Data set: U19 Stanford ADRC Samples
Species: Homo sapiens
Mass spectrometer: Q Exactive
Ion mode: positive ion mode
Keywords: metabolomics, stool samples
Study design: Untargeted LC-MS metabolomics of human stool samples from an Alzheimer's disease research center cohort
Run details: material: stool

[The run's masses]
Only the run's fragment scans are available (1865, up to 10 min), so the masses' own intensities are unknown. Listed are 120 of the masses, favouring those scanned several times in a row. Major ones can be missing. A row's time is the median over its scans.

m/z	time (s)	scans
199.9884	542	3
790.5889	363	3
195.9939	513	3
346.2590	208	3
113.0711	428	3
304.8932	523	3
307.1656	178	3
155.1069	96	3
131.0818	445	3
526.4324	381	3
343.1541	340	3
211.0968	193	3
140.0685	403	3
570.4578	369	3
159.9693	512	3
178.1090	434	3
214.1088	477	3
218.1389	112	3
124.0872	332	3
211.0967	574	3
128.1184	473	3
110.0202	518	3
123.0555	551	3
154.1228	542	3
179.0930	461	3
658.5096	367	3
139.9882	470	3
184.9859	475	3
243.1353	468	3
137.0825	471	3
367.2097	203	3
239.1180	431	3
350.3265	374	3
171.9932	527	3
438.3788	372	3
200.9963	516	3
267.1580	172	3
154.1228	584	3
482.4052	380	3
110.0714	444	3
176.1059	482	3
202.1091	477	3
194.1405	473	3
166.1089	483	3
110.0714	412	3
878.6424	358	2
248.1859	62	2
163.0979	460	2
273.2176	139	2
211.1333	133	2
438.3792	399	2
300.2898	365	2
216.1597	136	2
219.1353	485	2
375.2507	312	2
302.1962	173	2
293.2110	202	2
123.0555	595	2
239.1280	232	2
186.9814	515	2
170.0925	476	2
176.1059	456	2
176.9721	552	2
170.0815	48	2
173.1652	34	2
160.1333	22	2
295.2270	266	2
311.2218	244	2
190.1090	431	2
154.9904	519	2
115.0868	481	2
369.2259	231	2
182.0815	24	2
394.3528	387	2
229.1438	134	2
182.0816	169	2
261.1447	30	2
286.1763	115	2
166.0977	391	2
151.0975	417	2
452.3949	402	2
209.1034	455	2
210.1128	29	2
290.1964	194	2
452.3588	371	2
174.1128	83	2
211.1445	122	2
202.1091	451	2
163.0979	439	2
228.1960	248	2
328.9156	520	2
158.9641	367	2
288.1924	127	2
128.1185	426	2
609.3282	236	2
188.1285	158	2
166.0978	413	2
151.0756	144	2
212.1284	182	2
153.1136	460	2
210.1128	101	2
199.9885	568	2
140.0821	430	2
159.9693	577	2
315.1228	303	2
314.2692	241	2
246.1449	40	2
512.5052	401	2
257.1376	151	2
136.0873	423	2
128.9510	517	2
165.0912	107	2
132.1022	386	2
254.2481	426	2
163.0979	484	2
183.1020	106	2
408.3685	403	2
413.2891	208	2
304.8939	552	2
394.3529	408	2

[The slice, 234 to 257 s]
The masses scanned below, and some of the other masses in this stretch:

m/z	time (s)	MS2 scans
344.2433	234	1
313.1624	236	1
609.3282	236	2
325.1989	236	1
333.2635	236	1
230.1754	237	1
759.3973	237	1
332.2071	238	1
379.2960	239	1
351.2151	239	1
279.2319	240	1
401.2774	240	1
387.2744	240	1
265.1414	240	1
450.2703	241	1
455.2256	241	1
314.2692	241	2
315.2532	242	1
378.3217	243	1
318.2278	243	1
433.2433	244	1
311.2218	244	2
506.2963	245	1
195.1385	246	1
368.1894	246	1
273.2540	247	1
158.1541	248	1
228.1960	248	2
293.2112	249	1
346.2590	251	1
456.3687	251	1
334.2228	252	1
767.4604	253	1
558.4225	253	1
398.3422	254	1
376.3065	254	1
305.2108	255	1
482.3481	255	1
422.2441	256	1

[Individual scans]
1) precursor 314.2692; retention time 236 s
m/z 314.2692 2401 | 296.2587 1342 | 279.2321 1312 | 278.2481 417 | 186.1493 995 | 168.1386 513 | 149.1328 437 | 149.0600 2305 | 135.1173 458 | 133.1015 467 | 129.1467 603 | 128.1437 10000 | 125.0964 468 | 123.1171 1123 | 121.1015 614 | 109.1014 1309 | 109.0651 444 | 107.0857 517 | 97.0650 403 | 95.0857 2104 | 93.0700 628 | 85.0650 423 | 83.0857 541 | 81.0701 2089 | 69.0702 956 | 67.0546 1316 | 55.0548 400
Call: C18H36NO3+; most likely C18H35NO3 as [M+H]+. No structure assigned.
Peaks: 55.0548 = C4H7+; 67.0546 = C5H7+; 69.0702 = C5H9+; 81.0701 = C6H9+; 83.0857 = C6H11+; 85.0650 = C5H9O+; 93.0700 = C7H9+; 95.0857 = C7H11+; 97.0650 = C6H9O+; 107.0857 = C8H11+; 109.0651 = C7H9O+; 109.1014 = C8H13+; 121.1015 = C9H13+; 123.1171 = C9H15+ (loss of C9H21NO3); 125.0964 = C8H13O+ (loss of C10H23NO2); 128.1437 = C8H18N+ (loss of C10H18O3); 133.1015 = C10H13+; 135.1173 = C10H15+; 149.1328 = C11H17+; 168.1386 = C10H18NO+ (loss of C8H18O2); 186.1493 = C10H20NO2+ (loss of C8H16O); 278.2481 = C18H32NO+ (loss of 2 H2O); 279.2321 = C18H31O2+ (loss of H2O + NH3); 296.2587 = C18H34NO2+ (loss of H2O); 314.2692 = C18H36NO3+ (precursor)

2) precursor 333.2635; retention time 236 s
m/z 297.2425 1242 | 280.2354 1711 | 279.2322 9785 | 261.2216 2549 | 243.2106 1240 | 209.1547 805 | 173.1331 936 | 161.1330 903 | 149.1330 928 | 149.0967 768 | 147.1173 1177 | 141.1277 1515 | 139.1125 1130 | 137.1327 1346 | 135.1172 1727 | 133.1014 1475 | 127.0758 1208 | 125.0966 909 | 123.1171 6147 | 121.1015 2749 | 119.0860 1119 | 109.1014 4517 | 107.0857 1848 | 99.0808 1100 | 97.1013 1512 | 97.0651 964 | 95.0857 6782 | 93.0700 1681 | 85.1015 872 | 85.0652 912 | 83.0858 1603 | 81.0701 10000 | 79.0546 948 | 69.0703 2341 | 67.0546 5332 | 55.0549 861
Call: C18H37O5+; most likely C18H36O5 as [M+H]+. No structure assigned. Likely class: Fatty Acyls.
Peaks: 55.0549 = C4H7+; 67.0546 = C5H7+; 69.0703 = C5H9+; 79.0546 = C6H7+; 81.0701 = C6H9+; 83.0858 = C6H11+; 85.0652 = C5H9O+; 85.1015 = C6H13+; 93.0700 = C7H9+; 95.0857 = C7H11+; 97.0651 = C6H9O+; 97.1013 = C7H13+; 99.0808 = C6H11O+; 107.0857 = C8H11+; 109.1014 = C8H13+; 119.0860 = C9H11+; 121.1015 = C9H13+; 123.1171 = C9H15+; 125.0966 = C8H13O+; 127.0758 = C7H11O2+; 133.1014 = C10H13+; 135.1172 = C10H15+; 137.1327 = C10H17+; 139.1125 = C9H15O+; 141.1277 = C9H17O+ (loss of C9H20O4); 147.1173 = C11H15+; 149.0967 = C10H13O+; 149.1330 = C11H17+; 161.1330 = C12H17+; 173.1331 = C13H17+; 243.2106 = C18H27+; 261.2216 = C18H29O+; 279.2322 = C18H31O2+ (loss of 3 H2O); 297.2425 = C18H33O3+ (loss of 2 H2O)
Candidates for C18H36O5 [M+H]+, with the chance of each: CCCCCC(O)C(O)CC(O)CCCCCCCCC(=O)O (in silico) (5%); 9,10,13-trihydroxystearic acid, CCCCCC(O)CCC(O)C(O)CCCCCCCC(=O)O (4%); 9,12,13-trihydroxyoctadecanoic acid, CCCCCC(O)C(O)CCC(O)CCCCCCCC(=O)O (in silico) (3%); none of these (88%)

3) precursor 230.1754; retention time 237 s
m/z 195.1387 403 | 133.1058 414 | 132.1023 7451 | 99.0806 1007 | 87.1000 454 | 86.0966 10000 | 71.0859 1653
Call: C12H24NO3+; most likely C12H23NO3 as [M+H]+. No structure assigned. Likely class: Carboxylic acids and derivatives.
Peaks: 71.0859 = C5H11+ (loss of C7H13NO3); 86.0966 = C5H12N+ (loss of C7H12O3); 99.0806 = C6H11O+ (loss of C6H13NO2); 132.1023 = C6H14NO2+ (loss of C6H10O); 195.1387 = C12H19O2+ (loss of H2O + NH3)

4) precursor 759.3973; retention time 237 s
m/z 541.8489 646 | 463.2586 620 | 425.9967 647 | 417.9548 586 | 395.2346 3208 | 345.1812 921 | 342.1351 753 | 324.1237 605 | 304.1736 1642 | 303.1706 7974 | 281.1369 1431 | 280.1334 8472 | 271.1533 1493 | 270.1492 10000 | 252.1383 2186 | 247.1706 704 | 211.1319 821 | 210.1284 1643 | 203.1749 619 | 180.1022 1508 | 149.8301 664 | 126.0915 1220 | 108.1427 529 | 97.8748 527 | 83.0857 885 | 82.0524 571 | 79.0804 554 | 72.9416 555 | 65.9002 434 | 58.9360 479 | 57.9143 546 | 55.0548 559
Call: Low-mass fragments fit 126.0915 C7H12NO+, 83.0857 C6H11+, 55.0548 C4H7+. No confident formula. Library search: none.

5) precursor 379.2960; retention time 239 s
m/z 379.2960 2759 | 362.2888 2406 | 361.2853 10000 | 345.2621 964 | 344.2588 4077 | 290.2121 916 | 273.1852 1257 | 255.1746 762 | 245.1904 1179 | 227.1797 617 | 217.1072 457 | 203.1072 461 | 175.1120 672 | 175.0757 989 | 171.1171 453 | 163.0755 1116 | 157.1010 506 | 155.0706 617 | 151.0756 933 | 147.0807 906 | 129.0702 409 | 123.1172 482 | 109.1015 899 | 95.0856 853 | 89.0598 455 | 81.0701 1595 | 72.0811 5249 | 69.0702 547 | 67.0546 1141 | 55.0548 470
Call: C22H39N2O3+; most likely C22H38N2O3 as [M+H]+. No structure assigned.
Peaks: 55.0548 = C4H7+; 67.0546 = C5H7+; 69.0702 = C5H9+; 72.0811 = C4H10N+; 81.0701 = C6H9+; 95.0856 = C7H11+; 109.1015 = C8H13+; 123.1172 = C9H15+; 129.0702 = C10H9+; 147.0807 = C10H11O+; 151.0756 = C9H11O2+; 155.0706 = C8H11O3+; 157.1010 = C12H13+; 163.0755 = C10H11O2+; 171.1171 = C13H15+; 175.0757 = C11H11O2+; 175.1120 = C12H15O+; 203.1072 = C13H15O2+; 245.1904 = C17H25O+ (loss of C5H14N2O2); 290.2121 = C18H28NO2+ (loss of C4H11NO); 344.2588 = C22H34NO2+ (loss of H2O + NH3); 361.2853 = C22H37N2O2+ (loss of H2O); 379.2960 = C22H39N2O3+ (precursor)

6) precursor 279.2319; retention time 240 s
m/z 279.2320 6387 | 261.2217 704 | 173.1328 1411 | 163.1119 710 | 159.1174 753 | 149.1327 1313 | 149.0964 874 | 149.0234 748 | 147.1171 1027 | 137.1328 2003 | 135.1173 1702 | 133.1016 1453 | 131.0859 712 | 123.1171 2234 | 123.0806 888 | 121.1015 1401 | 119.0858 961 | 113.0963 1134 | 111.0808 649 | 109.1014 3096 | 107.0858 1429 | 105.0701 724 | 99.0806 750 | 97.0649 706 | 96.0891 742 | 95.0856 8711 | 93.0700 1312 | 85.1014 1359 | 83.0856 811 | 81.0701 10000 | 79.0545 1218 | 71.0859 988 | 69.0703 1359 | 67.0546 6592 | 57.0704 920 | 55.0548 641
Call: The ion is C18H31O2+. Likely class: Fatty Acyls.
Peaks: 55.0548 = C4H7+; 57.0704 = C4H9+; 67.0546 = C5H7+; 69.0703 = C5H9+; 71.0859 = C5H11+; 79.0545 = C6H7+; 81.0701 = C6H9+ (loss of C12H22O2); 83.0856 = C6H11+ (loss of C12H20O2); 85.1014 = C6H13+ (loss of C12H18O2); 93.0700 = C7H9+ (loss of C11H22O2); 95.0856 = C7H11+ (loss of C11H20O2); 97.0649 = C6H9O+ (loss of C12H22O); 99.0806 = C6H11O+ (loss of C12H20O); 105.0701 = C8H9+ (loss of C10H22O2); 107.0858 = C8H11+ (loss of C10H20O2); 109.1014 = C8H13+ (loss of C10H18O2); 111.0808 = C7H11O+ (loss of C11H20O); 113.0963 = C7H13O+ (loss of C11H18O); 119.0858 = C9H11+ (loss of C9H20O2); 121.1015 = C9H13+ (loss of C9H18O2); 123.0806 = C8H11O+ (loss of C10H20O); 123.1171 = C9H15+ (loss of C9H16O2); 131.0859 = C10H11+; 133.1016 = C10H13+ (loss of C8H18O2); 135.1173 = C10H15+ (loss of C8H16O2); 137.1328 = C10H17+ (loss of C8H14O2); 147.1171 = C11H15+ (loss of C7H16O2); 149.0964 = C10H13O+ (loss of C8H18O); 149.1327 = C11H17+ (loss of C7H14O2); 163.1119 = C11H15O+ (loss of C7H16O); 261.2217 = C18H29O+ (loss of H2O); 279.2320 = C18H31O2+ (precursor)

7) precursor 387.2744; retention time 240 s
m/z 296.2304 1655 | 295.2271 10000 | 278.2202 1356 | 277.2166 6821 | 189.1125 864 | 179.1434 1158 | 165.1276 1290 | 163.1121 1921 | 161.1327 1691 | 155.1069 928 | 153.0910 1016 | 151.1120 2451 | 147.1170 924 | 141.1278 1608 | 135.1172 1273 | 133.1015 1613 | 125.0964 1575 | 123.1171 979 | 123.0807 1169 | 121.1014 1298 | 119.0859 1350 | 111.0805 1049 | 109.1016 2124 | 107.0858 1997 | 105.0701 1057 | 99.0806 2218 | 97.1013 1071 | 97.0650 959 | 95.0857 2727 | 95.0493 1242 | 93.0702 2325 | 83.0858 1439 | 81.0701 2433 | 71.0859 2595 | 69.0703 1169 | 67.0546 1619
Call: C21H39O6+; most likely C21H38O6 as [M+H]+. No structure assigned.
Peaks: 67.0546 = C5H7+; 69.0703 = C5H9+; 71.0859 = C5H11+; 81.0701 = C6H9+; 83.0858 = C6H11+; 93.0702 = C7H9+; 95.0493 = C6H7O+; 95.0857 = C7H11+; 97.0650 = C6H9O+; 97.1013 = C7H13+; 99.0806 = C6H11O+; 105.0701 = C8H9+; 107.0858 = C8H11+; 109.1016 = C8H13+; 111.0805 = C7H11O+; 119.0859 = C9H11+; 121.1014 = C9H13+; 123.0807 = C8H11O+; 123.1171 = C9H15+; 125.0964 = C8H13O+; 133.1015 = C10H13+; 135.1172 = C10H15+; 141.1278 = C9H17O+; 147.1170 = C11H15+; 151.1120 = C10H15O+; 153.0910 = C9H13O2+; 155.1069 = C9H15O2+; 161.1327 = C12H17+; 163.1121 = C11H15O+; 165.1276 = C11H17O+; 179.1434 = C12H19O+; 189.1125 = C9H17O4+ (loss of C12H22O2); 277.2166 = C18H29O2+; 295.2271 = C18H31O3+ (loss of C3H8O3)

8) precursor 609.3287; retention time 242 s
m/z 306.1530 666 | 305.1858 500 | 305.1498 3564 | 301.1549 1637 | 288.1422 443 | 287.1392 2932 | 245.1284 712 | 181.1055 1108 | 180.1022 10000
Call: The ion is C33H45N4O7+. Likely class: Tetrapyrroles and derivatives.
Peaks: 180.1022 = C10H14NO2+; 245.1284 = C14H17N2O2+; 287.1392 = C16H19N2O3+; 301.1549 = C17H21N2O3+; 305.1498 = C16H21N2O4+; 305.1858 = C17H25N2O3+

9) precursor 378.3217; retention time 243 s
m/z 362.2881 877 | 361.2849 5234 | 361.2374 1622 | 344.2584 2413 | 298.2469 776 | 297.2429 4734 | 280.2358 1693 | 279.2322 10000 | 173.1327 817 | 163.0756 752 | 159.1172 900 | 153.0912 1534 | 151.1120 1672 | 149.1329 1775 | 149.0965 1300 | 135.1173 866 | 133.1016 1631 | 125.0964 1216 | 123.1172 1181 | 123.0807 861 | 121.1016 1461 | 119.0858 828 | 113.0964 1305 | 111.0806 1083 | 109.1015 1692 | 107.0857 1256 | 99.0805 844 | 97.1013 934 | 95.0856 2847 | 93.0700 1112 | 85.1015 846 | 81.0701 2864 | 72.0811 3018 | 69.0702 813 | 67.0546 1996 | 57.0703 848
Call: Ion formula probably C20H44NO5+.
Peaks: 57.0703 = C4H9+; 67.0546 = C5H7+; 69.0702 = C5H9+; 81.0701 = C6H9+; 85.1015 = C6H13+; 93.0700 = C7H9+; 95.0856 = C7H11+; 97.1013 = C7H13+; 99.0805 = C6H11O+; 107.0857 = C8H11+; 109.1015 = C8H13+; 111.0806 = C7H11O+; 113.0964 = C7H13O+; 119.0858 = C9H11+; 121.1016 = C9H13+; 123.0807 = C8H11O+; 123.1172 = C9H15+; 125.0964 = C8H13O+; 133.1016 = C10H13+; 135.1173 = C10H15+; 149.0965 = C10H13O+; 149.1329 = C11H17+; 151.1120 = C10H15O+; 153.0912 = C9H13O2+; 159.1172 = C12H15+; 173.1327 = C13H17+; 279.2322 = C18H31O2+; 297.2429 = C18H33O3+

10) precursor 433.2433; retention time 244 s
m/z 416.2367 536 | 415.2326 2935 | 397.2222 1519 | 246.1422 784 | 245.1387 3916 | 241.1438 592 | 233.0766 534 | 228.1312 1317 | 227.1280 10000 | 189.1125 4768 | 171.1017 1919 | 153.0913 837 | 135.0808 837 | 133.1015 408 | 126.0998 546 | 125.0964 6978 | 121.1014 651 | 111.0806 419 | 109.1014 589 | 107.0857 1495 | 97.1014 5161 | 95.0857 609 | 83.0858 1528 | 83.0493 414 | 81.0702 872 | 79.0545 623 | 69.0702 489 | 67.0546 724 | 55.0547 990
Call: Ion formula probably C21H37O9+.
Peaks: 55.0547 = C4H7+; 67.0546 = C5H7+; 69.0702 = C5H9+; 79.0545 = C6H7+; 81.0702 = C6H9+; 83.0493 = C5H7O+; 83.0858 = C6H11+; 95.0857 = C7H11+; 97.1014 = C7H13+; 107.0857 = C8H11+; 109.1014 = C8H13+; 111.0806 = C7H11O+; 121.1014 = C9H13+; 125.0964 = C8H13O+; 133.1015 = C10H13+; 135.0808 = C9H11O+; 153.0913 = C9H13O2+; 171.1017 = C9H15O3+; 189.1125 = C9H17O4+; 227.1280 = C12H19O4+; 241.1438 = C13H21O4+ (loss of C8H16O5); 245.1387 = C12H21O5+ (loss of C9H16O4); 397.2222 = C21H33O7+ (loss of 2 H2O); 415.2326 = C21H35O8+ (loss of H2O)

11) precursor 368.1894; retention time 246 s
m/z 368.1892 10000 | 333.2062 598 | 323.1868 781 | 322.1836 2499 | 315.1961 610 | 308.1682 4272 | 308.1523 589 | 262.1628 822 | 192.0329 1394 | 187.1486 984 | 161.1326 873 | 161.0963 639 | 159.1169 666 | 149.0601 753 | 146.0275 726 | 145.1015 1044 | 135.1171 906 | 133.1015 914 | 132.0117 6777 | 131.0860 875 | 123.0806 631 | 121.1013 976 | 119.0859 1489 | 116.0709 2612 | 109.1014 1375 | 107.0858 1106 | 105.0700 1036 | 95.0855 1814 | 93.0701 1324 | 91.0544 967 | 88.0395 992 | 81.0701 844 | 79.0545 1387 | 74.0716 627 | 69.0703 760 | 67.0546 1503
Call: C19H30NO4S+; most likely C19H29NO4S as [M+H]+. No structure assigned.
Peaks: 67.0546 = C5H7+; 69.0703 = C5H9+; 79.0545 = C6H7+; 81.0701 = C6H9+; 88.0395 = C3H6NO2+; 91.0544 = C7H7+; 93.0701 = C7H9+; 95.0855 = C7H11+; 105.0700 = C8H9+; 107.0858 = C8H11+; 109.1014 = C8H13+; 116.0709 = C5H10NO2+; 119.0859 = C9H11+; 121.1013 = C9H13+; 123.0806 = C8H11O+; 131.0860 = C10H11+; 132.0117 = C4H6NO2S+; 133.1015 = C10H13+; 135.1171 = C10H15+; 145.1015 = C11H13+; 146.0275 = C5H8NO2S+; 149.0601 = C9H9O2+; 159.1169 = C12H15+; 161.0963 = C11H13O+; 161.1326 = C12H17+; 187.1486 = C14H19+ (loss of C5H11NO4S); 192.0329 = C6H10NO4S+ (loss of C13H20); 262.1628 = C16H24NS+ (loss of C3H6O4); 308.1682 = C17H26NO2S+ (loss of C2H4O2); 322.1836 = C18H28NO2S+ (loss of CH2O2); 368.1892 = C19H30NO4S+ (precursor)

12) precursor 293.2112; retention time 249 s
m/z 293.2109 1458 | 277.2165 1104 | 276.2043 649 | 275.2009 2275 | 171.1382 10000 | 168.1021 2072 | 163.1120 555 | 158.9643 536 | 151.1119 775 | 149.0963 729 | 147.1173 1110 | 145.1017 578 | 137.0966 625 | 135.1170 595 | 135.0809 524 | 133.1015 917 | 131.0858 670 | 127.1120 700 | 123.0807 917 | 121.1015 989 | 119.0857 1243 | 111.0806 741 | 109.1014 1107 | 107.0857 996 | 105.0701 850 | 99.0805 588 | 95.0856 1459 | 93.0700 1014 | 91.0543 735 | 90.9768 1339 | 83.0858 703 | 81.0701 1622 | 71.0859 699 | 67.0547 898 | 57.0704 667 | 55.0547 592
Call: The ion is C18H29O3+.
Peaks: 55.0547 = C4H7+; 57.0704 = C4H9+; 67.0547 = C5H7+; 71.0859 = C5H11+; 81.0701 = C6H9+; 83.0858 = C6H11+; 91.0543 = C7H7+; 93.0700 = C7H9+; 95.0856 = C7H11+ (loss of C11H18O3); 99.0805 = C6H11O+ (loss of C12H18O2); 105.0701 = C8H9+ (loss of C10H20O3); 107.0857 = C8H11+ (loss of C10H18O3); 109.1014 = C8H13+ (loss of C10H16O3); 111.0806 = C7H11O+ (loss of C11H18O2); 119.0857 = C9H11+ (loss of C9H18O3); 121.1015 = C9H13+ (loss of C9H16O3); 123.0807 = C8H11O+ (loss of C10H18O2); 127.1120 = C8H15O+ (loss of C10H14O2); 131.0858 = C10H11+ (loss of C8H18O3); 133.1015 = C10H13+ (loss of C8H16O3); 135.0809 = C9H11O+ (loss of C9H18O2); 135.1170 = C10H15+ (loss of C8H14O3); 137.0966 = C9H13O+ (loss of C9H16O2); 145.1017 = C11H13+ (loss of C7H16O3); 147.1173 = C11H15+ (loss of C7H14O3); 149.0963 = C10H13O+ (loss of C8H16O2); 151.1119 = C10H15O+ (loss of C8H14O2); 163.1120 = C11H15O+ (loss of C7H14O2); 171.1382 = C10H19O2+ (loss of C8H10O); 275.2009 = C18H27O2+ (loss of H2O); 293.2109 = C18H29O3+ (precursor)

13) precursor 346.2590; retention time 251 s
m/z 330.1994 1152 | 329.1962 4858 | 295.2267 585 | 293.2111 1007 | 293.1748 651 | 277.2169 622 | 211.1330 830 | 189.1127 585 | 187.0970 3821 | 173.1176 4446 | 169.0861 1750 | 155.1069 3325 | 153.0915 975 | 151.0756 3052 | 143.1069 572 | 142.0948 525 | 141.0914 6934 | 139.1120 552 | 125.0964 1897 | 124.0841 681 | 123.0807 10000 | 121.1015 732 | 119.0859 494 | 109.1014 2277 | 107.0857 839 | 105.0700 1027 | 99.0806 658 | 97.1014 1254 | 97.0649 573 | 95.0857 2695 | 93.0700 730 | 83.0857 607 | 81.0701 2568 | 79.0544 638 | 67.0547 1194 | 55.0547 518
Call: C18H36NO5+; most likely C18H32O5 as [M+NH4]+. No structure assigned.
Peaks: 55.0547 = C4H7+; 67.0547 = C5H7+; 79.0544 = C6H7+; 81.0701 = C6H9+; 83.0857 = C6H11+; 93.0700 = C7H9+; 95.0857 = C7H11+; 97.0649 = C6H9O+; 97.1014 = C7H13+; 99.0806 = C6H11O+; 105.0700 = C8H9+; 107.0857 = C8H11+; 109.1014 = C8H13+; 119.0859 = C9H11+; 121.1015 = C9H13+; 123.0807 = C8H11O+; 125.0964 = C8H13O+; 139.1120 = C9H15O+; 141.0914 = C8H13O2+; 143.1069 = C8H15O2+; 151.0756 = C9H11O2+; 153.0915 = C9H13O2+; 155.1069 = C9H15O2+ (loss of C9H21NO3); 169.0861 = C9H13O3+; 173.1176 = C9H17O3+ (loss of C9H19NO2); 187.0970 = C9H15O4+ (loss of C9H21NO); 189.1127 = C9H17O4+ (loss of C9H19NO); 293.2111 = C18H29O3+ (loss of 2 H2O + NH3)

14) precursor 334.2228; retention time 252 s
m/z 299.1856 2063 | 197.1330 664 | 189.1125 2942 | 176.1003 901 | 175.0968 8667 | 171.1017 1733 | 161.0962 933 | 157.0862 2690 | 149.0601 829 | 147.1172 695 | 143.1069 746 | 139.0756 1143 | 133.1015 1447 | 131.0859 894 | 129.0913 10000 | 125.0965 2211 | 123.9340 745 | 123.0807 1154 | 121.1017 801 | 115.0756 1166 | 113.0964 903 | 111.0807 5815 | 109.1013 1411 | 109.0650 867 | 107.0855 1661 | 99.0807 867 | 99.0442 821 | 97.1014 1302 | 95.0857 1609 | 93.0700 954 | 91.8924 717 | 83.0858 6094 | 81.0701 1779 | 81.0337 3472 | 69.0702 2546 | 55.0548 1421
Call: C16H32NO6+; most likely C16H28O6 as [M+NH4]+. No structure assigned.
Peaks: 55.0548 = C4H7+; 69.0702 = C5H9+; 81.0337 = C5H5O+; 81.0701 = C6H9+; 83.0858 = C6H11+; 93.0700 = C7H9+; 95.0857 = C7H11+; 97.1014 = C7H13+; 99.0442 = C5H7O2+; 99.0807 = C6H11O+; 107.0855 = C8H11+; 109.0650 = C7H9O+; 109.1013 = C8H13+; 111.0807 = C7H11O+; 113.0964 = C7H13O+; 115.0756 = C6H11O2+; 121.1017 = C9H13+; 123.0807 = C8H11O+; 125.0965 = C8H13O+; 129.0913 = C7H13O2+; 131.0859 = C10H11+; 133.1015 = C10H13+; 139.0756 = C8H11O2+; 143.1069 = C8H15O2+ (loss of C8H17NO4); 147.1172 = C11H15+; 149.0601 = C9H9O2+; 157.0862 = C8H13O3+ (loss of C8H19NO3); 161.0962 = C11H13O+; 171.1017 = C9H15O3+ (loss of C7H17NO3); 175.0968 = C8H15O4+ (loss of C8H17NO2); 189.1125 = C9H17O4+ (loss of C7H15NO2); 299.1856 = C16H27O5+ (loss of H2O + NH3)

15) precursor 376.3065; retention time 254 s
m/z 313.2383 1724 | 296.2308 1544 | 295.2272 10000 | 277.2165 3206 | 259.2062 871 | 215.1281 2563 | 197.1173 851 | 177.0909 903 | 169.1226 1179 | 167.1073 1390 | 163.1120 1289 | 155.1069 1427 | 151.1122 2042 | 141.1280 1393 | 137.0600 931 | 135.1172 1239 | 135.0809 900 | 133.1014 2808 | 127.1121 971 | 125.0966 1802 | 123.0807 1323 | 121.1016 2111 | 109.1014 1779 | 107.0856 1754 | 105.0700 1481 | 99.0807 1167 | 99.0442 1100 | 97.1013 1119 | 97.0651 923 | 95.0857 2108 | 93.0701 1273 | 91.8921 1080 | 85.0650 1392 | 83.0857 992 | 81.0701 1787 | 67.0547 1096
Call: Ion formula probably C20H42NO5+.
Peaks: 67.0547 = C5H7+; 81.0701 = C6H9+; 83.0857 = C6H11+; 85.0650 = C5H9O+; 93.0701 = C7H9+; 95.0857 = C7H11+; 97.0651 = C6H9O+; 97.1013 = C7H13+; 99.0442 = C5H7O2+; 99.0807 = C6H11O+; 105.0700 = C8H9+; 107.0856 = C8H11+; 109.1014 = C8H13+; 121.1016 = C9H13+; 123.0807 = C8H11O+; 125.0966 = C8H13O+; 127.1121 = C8H15O+; 133.1014 = C10H13+; 135.0809 = C9H11O+; 135.1172 = C10H15+; 137.0600 = C8H9O2+; 141.1280 = C9H17O+; 151.1122 = C10H15O+; 155.1069 = C9H15O2+; 163.1120 = C11H15O+; 167.1073 = C10H15O2+; 169.1226 = C10H17O2+; 177.0909 = C11H13O2+; 197.1173 = C11H17O3+; 259.2062 = C18H27O+; 277.2165 = C18H29O2+; 295.2272 = C18H31O3+; 313.2383 = C18H33O4+
Candidates for C20H38O5 [M+NH4]+, with the chance of each: 13,14-dihydro Prostaglandin F1-alpha, CCCCCC(O)CCC1C(O)CC(O)C1CCCCCCC(=O)O (41%); none of these (59%)

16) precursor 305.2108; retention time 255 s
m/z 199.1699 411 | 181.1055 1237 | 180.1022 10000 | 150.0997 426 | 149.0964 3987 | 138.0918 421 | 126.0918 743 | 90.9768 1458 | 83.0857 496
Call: Ion formula probably C19H29O3+. Another ion of the same compound would help confirm this. Much of the strong signal is not assigned to this ion.

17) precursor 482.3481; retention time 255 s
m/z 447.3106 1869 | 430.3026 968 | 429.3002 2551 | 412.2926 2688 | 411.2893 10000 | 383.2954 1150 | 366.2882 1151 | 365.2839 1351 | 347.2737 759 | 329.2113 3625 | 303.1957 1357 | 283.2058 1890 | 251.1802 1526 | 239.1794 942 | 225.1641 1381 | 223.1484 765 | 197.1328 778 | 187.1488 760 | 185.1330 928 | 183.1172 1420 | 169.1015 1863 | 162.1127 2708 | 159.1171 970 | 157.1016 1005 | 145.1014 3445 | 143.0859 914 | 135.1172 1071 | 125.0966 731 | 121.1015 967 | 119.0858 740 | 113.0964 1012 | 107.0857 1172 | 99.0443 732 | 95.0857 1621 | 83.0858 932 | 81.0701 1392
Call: The ion is C27H48NO6+. Likely class: Steroids and steroid derivatives.
Peaks: 81.0701 = C6H9+; 83.0858 = C6H11+; 95.0857 = C7H11+; 99.0443 = C5H7O2+; 107.0857 = C8H11+; 113.0964 = C7H13O+; 119.0858 = C9H11+; 121.1015 = C9H13+; 125.0966 = C8H13O+; 135.1172 = C10H15+; 143.0859 = C11H11+; 145.1014 = C11H13+; 157.1016 = C12H13+; 159.1171 = C12H15+; 162.1127 = C7H16NO3+; 169.1015 = C13H13+; 183.1172 = C14H15+; 185.1330 = C14H17+; 187.1488 = C14H19+; 197.1328 = C15H17+; 223.1484 = C17H19+; 225.1641 = C17H21+; 239.1794 = C18H23+; 251.1802 = C19H23+; 347.2737 = C26H35+; 365.2839 = C26H37O+; 383.2954 = C26H39O2+; 411.2893 = C27H39O3+; 429.3002 = C27H41O4+ (loss of 2 H2O + NH3); 447.3106 = C27H43O5+ (loss of H2O + NH3)

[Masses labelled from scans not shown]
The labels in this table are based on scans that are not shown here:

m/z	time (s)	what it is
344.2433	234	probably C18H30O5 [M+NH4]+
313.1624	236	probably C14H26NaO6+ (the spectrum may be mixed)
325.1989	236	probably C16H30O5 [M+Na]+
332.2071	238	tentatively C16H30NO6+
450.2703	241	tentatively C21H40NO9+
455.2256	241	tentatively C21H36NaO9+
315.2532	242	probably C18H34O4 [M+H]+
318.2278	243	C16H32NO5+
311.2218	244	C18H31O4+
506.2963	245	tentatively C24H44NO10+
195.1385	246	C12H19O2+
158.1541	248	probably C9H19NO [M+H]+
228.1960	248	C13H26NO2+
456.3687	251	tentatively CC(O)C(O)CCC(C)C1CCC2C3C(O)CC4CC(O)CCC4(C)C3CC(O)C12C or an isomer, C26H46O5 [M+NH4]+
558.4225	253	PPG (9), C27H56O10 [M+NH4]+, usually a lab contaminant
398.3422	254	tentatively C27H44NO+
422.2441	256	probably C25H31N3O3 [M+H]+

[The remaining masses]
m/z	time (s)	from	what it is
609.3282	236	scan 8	C33H45N4O7+
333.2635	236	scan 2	probably C18H36O5 [M+H]+
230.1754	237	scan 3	probably C12H23NO3 [M+H]+
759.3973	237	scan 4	not assigned
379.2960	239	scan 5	probably C22H38N2O3 [M+H]+
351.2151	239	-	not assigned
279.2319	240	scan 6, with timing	probably [M+H-2H2O]+ of the molecule that gives 315.2532 (C18H34O4)
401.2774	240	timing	probably [M+Na]+ of the molecule that gives 379.2960 (C22H38N2O3)
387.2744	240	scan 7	probably C21H38O6 [M+H]+
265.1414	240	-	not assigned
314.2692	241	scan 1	probably C18H35NO3 [M+H]+
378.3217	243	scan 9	tentatively C20H44NO5+
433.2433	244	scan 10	tentatively C21H37O9+
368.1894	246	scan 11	probably C19H29NO4S [M+H]+
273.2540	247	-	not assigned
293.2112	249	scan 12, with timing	probably [M+H-2H2O]+ of the molecule that gives 346.2590 (C18H32O5)
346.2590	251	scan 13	probably C18H32O5 [M+NH4]+
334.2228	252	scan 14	probably C16H28O6 [M+NH4]+
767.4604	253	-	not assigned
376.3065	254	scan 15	tentatively C20H42NO5+
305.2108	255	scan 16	tentatively C19H29O3+ (the spectrum may be mixed)
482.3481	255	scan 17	C27H48NO6+

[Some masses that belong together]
- At 239 s, 2 masses probably come from one molecule, C22H38N2O3: 379.2960 [M+H]+ and 401.2774 [M+Na]+.
- At 242 s, 2 masses probably come from one molecule, C18H34O4: 315.2532 [M+H]+ and 279.2319 [M+H-2H2O]+.
- At 251 s, 2 masses probably come from one molecule, C18H32O5: 346.2590 [M+NH4]+ and 293.2112 [M+H-2H2O]+.